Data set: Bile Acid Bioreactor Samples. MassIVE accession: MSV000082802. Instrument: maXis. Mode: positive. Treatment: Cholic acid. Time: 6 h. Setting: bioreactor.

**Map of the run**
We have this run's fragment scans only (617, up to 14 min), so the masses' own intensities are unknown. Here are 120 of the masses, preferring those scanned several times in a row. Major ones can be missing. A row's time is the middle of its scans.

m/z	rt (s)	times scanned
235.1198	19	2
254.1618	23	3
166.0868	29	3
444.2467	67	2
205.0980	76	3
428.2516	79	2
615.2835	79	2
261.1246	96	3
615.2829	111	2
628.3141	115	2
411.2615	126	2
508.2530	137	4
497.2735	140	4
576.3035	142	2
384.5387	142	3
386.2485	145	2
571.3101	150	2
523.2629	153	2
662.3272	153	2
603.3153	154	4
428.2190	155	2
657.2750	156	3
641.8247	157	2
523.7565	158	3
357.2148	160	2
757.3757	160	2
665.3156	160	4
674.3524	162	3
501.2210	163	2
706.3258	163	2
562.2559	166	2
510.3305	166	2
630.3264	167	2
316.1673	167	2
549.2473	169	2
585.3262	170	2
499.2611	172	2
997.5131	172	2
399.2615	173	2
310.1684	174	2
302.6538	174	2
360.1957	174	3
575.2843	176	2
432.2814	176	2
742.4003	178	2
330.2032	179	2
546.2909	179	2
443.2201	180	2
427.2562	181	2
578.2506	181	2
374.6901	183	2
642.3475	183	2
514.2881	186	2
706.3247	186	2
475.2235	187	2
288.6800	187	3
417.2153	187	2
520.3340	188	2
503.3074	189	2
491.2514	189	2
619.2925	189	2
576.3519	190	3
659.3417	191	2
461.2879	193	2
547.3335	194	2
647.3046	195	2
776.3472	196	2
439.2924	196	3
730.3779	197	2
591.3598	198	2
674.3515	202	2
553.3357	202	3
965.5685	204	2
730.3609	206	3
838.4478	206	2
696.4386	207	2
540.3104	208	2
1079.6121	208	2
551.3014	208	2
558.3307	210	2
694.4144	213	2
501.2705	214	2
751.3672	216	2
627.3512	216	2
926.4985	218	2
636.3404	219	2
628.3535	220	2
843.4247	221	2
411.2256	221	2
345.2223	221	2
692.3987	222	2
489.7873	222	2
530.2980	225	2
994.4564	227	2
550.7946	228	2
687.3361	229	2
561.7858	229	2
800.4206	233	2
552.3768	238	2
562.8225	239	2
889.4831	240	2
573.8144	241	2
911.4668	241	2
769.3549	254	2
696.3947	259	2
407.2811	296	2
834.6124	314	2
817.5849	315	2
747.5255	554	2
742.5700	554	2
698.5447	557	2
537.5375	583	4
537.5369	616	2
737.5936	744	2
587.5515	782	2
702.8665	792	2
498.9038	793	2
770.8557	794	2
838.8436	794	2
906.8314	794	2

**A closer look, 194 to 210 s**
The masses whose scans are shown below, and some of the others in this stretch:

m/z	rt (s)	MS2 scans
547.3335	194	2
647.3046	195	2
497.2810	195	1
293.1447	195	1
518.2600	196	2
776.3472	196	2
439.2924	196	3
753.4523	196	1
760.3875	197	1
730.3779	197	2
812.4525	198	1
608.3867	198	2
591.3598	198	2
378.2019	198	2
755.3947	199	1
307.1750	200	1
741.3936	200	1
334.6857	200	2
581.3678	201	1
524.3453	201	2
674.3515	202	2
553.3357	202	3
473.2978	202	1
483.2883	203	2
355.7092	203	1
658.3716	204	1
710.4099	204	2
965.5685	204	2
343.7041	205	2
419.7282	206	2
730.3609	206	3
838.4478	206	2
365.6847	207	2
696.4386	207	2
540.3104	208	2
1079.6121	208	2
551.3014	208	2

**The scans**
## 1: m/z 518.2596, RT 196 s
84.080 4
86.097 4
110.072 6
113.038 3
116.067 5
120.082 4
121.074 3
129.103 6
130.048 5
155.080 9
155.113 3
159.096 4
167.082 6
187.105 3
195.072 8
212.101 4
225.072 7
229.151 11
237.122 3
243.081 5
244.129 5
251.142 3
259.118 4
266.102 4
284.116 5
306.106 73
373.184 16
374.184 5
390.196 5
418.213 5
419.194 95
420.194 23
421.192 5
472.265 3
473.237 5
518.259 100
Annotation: Ion C23H37N5NaO7+, likely [M+Na]+ of C23H37N5O7; structure open. A better scan would help confirm this.
Assigned peaks: 518.259 C23H37N5NaO7+ precursor; 473.237 C22H34N4NaO6+ (CH3NO lost); 421.192 C19H30N2NaO7+ (C4H7N3 lost); 418.213 C20H28N5O5+; 229.151 C9H22N2NaO3+; 130.048 C3H9NNaO3+; 129.103 C6H13N2O+; 110.072 C5H8N3+; 86.097 C5H12N+; 84.080 C5H10N+

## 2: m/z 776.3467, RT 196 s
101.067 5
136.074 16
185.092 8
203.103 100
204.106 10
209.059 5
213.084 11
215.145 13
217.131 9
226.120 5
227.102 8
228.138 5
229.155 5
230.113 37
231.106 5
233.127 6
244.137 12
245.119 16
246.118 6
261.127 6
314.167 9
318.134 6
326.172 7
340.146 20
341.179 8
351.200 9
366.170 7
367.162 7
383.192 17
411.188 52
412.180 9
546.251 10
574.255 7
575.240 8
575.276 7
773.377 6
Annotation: Ion C35H50N7O13+, likely [M+H]+ of C35H49N7O13; structure open. Class: Polypeptides. A better scan would help confirm this.
Assigned peaks: 261.127 C19H17O+; 229.155 C11H21N2O3+; 228.138 C15H18NO+; 226.120 C10H16N3O3+; 217.131 C8H17N4O3+; 215.145 C15H19O+; 185.092 C8H13N2O3+

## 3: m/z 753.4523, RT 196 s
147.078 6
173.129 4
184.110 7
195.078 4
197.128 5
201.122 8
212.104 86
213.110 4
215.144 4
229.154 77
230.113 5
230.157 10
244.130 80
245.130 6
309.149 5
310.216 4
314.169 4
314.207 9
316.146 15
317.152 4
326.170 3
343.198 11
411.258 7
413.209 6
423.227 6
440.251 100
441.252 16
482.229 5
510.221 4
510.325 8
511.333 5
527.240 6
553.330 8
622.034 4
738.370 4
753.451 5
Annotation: Ion C35H61N8O10+, likely [M+H]+ of C35H60N8O10; structure open.
Assigned peaks: 753.451 C35H61N8O10+ precursor; 527.240 C23H35N4O10+; 510.221 C22H32N5O9+; 482.229 C21H32N5O8+; 212.104 C9H14N3O3+; 195.078 C9H11N2O3+; 147.078 C5H11N2O3+

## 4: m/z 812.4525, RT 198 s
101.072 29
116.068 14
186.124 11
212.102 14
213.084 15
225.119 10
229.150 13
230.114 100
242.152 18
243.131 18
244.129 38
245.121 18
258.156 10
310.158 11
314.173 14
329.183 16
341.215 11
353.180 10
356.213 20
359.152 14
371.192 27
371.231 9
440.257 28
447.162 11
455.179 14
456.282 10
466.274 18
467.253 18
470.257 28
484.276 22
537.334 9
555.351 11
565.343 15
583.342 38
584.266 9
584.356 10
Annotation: Best ion formula, uncertain: C36H62N9O12+. A better scan would help confirm this.
Assigned peaks: 258.156 C10H20N5O3+; 186.124 C8H16N3O2+; 101.072 C4H9N2O+

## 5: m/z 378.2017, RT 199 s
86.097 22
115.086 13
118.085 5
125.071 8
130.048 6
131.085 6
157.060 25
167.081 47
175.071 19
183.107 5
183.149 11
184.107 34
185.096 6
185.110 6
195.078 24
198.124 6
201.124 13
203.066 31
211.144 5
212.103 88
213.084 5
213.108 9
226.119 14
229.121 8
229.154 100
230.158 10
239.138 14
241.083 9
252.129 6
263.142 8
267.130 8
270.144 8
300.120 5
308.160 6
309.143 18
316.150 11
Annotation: Reads as magnesium adduct ion (MgC18H30N2O5+).

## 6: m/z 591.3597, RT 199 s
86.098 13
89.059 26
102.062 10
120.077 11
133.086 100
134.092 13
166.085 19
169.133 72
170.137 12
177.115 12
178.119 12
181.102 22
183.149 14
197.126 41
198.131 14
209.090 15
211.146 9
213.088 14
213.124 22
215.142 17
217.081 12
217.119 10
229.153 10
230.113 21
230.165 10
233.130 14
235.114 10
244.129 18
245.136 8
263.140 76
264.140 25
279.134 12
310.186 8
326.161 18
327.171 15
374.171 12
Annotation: Small ions: 89.059 C4H9O2+, 86.098 C5H12N+.

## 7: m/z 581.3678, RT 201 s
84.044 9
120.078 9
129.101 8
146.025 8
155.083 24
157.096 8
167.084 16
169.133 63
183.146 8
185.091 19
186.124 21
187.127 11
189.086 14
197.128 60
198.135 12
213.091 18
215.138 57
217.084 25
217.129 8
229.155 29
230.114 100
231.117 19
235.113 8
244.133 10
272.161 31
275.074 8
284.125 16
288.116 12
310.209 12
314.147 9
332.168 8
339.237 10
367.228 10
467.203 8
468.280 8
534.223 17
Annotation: Tentatively CC(C)CC(NC(=O)C(NC(=O)C1CCCN1)C(C)C)C(=O)NCC(=O)N1CCCC1C(=O)NC(C(=O)O)C(C)C or a related isomer (C28H48N6O7, [M+H]+).
Assigned peaks: 367.228 C13H31N6O6+; 272.161 C12H22N3O4+; 244.133 C15H18NO2+; 230.114 C9H16N3O4+; 229.155 C11H21N2O3+; 217.129 C8H17N4O3+; 215.138 C10H19N2O3+; 213.091 C14H13O2+; 198.135 C8H16N5O+; 197.128 C10H17N2O2+; 189.086 C7H13N2O4+; 186.124 C8H16N3O2+; 185.091 C8H13N2O3+; 169.133 C9H17N2O+; 167.084 C13H11+; 157.096 C7H13N2O2+; 155.083 C7H11N2O2+; 84.044 C4H6NO+
Possible structures for C28H48N6O7 [M+H]+ (probability): CC(C)CC(NC(=O)C(NC(=O)C1CCCN1)C(C)C)C(=O)NCC(=O)N1CCCC1C(=O)NC(C(=O)O)C(C)C (0.41); other (0.59)

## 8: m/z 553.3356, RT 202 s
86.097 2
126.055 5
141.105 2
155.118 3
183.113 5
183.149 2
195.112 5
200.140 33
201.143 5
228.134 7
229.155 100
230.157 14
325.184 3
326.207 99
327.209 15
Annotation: Tentatively CCC(C)C(NC(=O)C(N)CC(N)=O)C(=O)N1CCCC1C(=O)N1CCCC1C(=O)NC(CC(C)C)C(=O)O or a related isomer (C26H44N6O7, [M+H]+). Class: Polypeptides. A better scan would help confirm this.
Assigned peaks: 229.155 C11H21N2O3+; 228.134 C10H18N3O3+; 200.140 C9H18N3O2+; 195.112 C10H15N2O2+; 183.113 C9H15N2O2+; 126.055 C6H8NO2+

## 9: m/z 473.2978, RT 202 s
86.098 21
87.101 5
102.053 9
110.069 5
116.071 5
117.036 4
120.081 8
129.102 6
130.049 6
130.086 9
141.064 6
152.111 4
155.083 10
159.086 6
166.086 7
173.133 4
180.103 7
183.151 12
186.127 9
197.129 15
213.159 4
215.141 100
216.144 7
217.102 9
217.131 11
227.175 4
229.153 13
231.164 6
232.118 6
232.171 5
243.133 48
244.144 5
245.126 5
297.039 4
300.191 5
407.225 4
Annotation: Ion C22H41N4O7+, likely [M+H]+ of C22H40N4O7; structure open. A better scan would help confirm this.
Assigned peaks: 407.225 C20H31N4O5+; 300.191 C14H26N3O4+; 244.144 C14H18N3O+; 232.171 C15H22NO+; 232.118 C10H18NO5+; 229.153 C11H21N2O3+; 227.175 C12H23N2O2+; 217.102 C17H13+; 213.159 C11H21N2O2+; 197.129 C10H17N2O2+; 186.127 C13H16N+; 183.151 C10H19N2O+; 180.103 C10H14NO2+; 173.133 C13H17+; 166.086 C9H12NO2+; 159.086 C5H11N4O2+; 155.083 C7H11N2O2+; 130.086 C6H12NO2+; 129.102 C6H13N2O+; 120.081 C8H10N+; 116.071 C5H10NO2+; 86.098 C5H12N+

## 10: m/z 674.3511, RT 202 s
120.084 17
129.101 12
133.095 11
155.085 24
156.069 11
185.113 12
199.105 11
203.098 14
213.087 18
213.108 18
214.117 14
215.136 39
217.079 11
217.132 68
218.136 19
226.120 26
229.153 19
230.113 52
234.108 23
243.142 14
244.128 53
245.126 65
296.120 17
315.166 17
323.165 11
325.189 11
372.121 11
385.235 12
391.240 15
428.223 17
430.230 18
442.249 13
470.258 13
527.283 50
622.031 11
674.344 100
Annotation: Tentatively CC(C)C(NC(=O)C(CO)NC(=O)C(CCC(N)=O)NC(=O)C1CCCN1C(=O)C1CCCN1C(=O)C(N)Cc1ccccc1)C(=O)O or a related isomer (C32H47N7O9, [M+H]+). Class: Polypeptides. A better scan would help confirm this.
Assigned peaks: 674.344 C32H48N7O9+ precursor; 372.121 C18H18N3O6+; 229.153 C11H21N2O3+; 226.120 C10H16N3O3+; 199.105 C4H15N4O5+; 185.113 C6H13N6O+; 155.085 C12H11+

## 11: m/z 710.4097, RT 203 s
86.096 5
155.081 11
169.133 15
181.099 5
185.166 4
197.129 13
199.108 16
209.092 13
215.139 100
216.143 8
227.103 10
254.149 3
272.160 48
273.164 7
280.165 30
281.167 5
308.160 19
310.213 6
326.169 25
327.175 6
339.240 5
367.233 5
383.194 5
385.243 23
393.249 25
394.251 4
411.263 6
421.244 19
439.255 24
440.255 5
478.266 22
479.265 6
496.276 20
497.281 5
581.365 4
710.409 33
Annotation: Tentatively CC(C)CC(NC(=O)C(NC(=O)C1CCCN1C(=O)C(N)CCC(=O)O)C(C)C)C(=O)NCC(=O)N1CCCC1C(=O)NC(C(=O)O)C(C)C or a related isomer (C33H55N7O10, [M+H]+). Class: Polypeptides.
Assigned peaks: 710.409 C33H56N7O10+ precursor; 310.213 C16H28N3O3+; 280.165 C14H22N3O3+; 215.139 C10H19N2O3+; 209.092 C10H13N2O3+; 199.108 C9H15N2O3+; 197.129 C10H17N2O2+; 185.166 C10H21N2O+; 169.133 C9H17N2O+; 155.081 C7H11N2O2+; 86.096 C5H12N+

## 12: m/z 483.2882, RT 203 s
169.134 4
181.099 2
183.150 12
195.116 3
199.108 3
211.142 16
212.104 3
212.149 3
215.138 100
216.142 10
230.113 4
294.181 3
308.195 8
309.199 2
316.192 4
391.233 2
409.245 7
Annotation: Formula candidates: C25H43N2O5S+ 0.09.

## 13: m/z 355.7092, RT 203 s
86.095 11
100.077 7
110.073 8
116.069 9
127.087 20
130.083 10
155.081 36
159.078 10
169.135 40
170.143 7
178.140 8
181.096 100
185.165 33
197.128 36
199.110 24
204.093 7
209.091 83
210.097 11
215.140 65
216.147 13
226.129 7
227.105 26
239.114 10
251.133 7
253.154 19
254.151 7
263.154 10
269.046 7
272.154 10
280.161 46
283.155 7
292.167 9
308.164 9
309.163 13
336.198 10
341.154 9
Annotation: Small ions: 116.069 C5H10NO2+, 86.095 C5H12N+.

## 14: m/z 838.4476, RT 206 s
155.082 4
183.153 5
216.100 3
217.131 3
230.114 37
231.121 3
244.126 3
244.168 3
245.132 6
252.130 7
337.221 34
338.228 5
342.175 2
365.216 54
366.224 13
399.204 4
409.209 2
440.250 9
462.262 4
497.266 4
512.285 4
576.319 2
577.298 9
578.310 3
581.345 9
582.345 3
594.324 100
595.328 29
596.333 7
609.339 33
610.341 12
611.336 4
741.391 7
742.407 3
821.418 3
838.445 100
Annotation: Tentatively CCC(C)C(NC(=O)C1CCCN1C(=O)CNC(=O)C1CCCN1C(=O)C(Cc1ccccc1)NC(=O)C1CCCN1)C(=O)N1CCCC1C(=O)NC(CC(N)=O)C(=O)O or a related isomer (C41H59N9O10, [M+H]+). Class: Peptidomimetics.
Assigned peaks: 838.445 C41H60N9O10+ precursor; 741.391 C36H53N8O9+ (C5H7NO lost); 155.082 C7H11N2O2+

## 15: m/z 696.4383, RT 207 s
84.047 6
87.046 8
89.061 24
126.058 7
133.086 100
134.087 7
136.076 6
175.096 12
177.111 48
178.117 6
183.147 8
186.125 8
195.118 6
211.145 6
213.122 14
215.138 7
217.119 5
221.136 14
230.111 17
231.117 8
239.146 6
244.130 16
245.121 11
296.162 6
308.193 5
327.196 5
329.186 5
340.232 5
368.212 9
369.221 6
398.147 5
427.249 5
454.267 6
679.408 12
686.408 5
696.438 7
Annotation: [M+NH4]+ of C30H62O16; best candidate, uncertain: HO-PEG15-OH, OCCOCCOCCOCCOCCOCCOCCOCCOCCOCCOCCOCCOCCOCCOCCO. Class: Organooxygen compounds.
Assigned peaks: 696.438 C30H66NO16+ precursor; 679.408 C30H63O16+ (NH3 lost); 369.221 C27H29O+; 340.232 C15H34NO7+; 327.196 C21H27O3+; 239.146 C17H19O+; 221.136 C10H21O5+; 195.118 C15H15+; 177.111 C8H17O4+; 175.096 C8H15O4+; 133.086 C6H13O3+; 89.061 C4H9O2+
Possible structures for C30H62O16 [M+NH4]+ (probability): HO-PEG15-OH, OCCOCCOCCOCCOCCOCCOCCOCCOCCOCCOCCOCCOCCOCCOCCO (0.68); other (0.32)

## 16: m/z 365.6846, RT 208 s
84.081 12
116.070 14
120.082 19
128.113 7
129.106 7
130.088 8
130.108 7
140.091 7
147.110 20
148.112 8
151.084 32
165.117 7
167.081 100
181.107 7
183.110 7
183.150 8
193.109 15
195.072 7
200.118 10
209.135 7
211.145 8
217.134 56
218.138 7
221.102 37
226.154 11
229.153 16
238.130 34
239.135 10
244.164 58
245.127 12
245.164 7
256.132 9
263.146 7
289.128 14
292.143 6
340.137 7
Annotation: Small ions: 116.070 C5H10NO2+, 84.081 C5H10N+.

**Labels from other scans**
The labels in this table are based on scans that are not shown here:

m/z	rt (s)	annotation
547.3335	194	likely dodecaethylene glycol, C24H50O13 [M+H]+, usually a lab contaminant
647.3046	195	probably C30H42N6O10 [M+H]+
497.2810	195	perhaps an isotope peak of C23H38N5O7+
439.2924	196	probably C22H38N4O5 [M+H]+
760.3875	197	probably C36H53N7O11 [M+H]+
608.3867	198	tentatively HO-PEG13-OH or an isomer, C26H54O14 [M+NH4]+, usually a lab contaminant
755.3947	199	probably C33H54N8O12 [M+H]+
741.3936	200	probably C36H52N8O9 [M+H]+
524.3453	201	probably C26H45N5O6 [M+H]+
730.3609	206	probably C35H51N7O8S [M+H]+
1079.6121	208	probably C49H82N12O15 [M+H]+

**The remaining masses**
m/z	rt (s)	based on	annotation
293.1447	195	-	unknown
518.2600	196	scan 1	probably C23H37N5O7 [M+Na]+
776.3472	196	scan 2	probably C35H49N7O13 [M+H]+
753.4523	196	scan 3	probably C35H60N8O10 [M+H]+
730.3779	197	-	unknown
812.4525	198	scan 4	tentatively C36H62N9O12+
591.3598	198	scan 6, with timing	probably [M+H]+ of the molecule that gives 608.3867 (tentatively HO-PEG13-OH or an isomer), usually a lab contaminant
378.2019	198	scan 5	probably a magnesium adduct ion
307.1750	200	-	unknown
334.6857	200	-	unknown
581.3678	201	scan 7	tentatively CC(C)CC(NC(=O)C(NC(=O)C1CCCN1)C(C)C)C(=O)NCC(=O)N1CCCC1C(=O)NC(C(=O)O)C(C)C or an isomer, C28H48N6O7 [M+H]+
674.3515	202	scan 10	tentatively CC(C)C(NC(=O)C(CO)NC(=O)C(CCC(N)=O)NC(=O)C1CCCN1C(=O)C1CCCN1C(=O)C(N)Cc1ccccc1)C(=O)O or an isomer, C32H47N7O9 [M+H]+
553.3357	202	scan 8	tentatively CCC(C)C(NC(=O)C(N)CC(N)=O)C(=O)N1CCCC1C(=O)N1CCCC1C(=O)NC(CC(C)C)C(=O)O or an isomer, C26H44N6O7 [M+H]+
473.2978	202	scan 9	probably C22H40N4O7 [M+H]+
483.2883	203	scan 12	unknown
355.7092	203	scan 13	unknown
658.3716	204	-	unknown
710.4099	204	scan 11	tentatively CC(C)CC(NC(=O)C(NC(=O)C1CCCN1C(=O)C(N)CCC(=O)O)C(C)C)C(=O)NCC(=O)N1CCCC1C(=O)NC(C(=O)O)C(C)C or an isomer, C33H55N7O10 [M+H]+
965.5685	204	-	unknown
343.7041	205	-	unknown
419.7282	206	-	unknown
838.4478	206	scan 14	tentatively CCC(C)C(NC(=O)C1CCCN1C(=O)CNC(=O)C1CCCN1C(=O)C(Cc1ccccc1)NC(=O)C1CCCN1)C(=O)N1CCCC1C(=O)NC(CC(N)=O)C(=O)O or an isomer, C41H59N9O10 [M+H]+
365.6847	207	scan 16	unknown
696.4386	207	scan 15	tentatively HO-PEG15-OH, C30H62O16 [M+NH4]+, usually a lab contaminant
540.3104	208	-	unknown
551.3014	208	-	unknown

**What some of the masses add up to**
- At 198 s, 2 masses probably come from one molecule, tentatively HO-PEG13-OH or an isomer (C26H54O14), usually a lab contaminant: 608.3867 [M+NH4]+ and 591.3598 [M+H]+.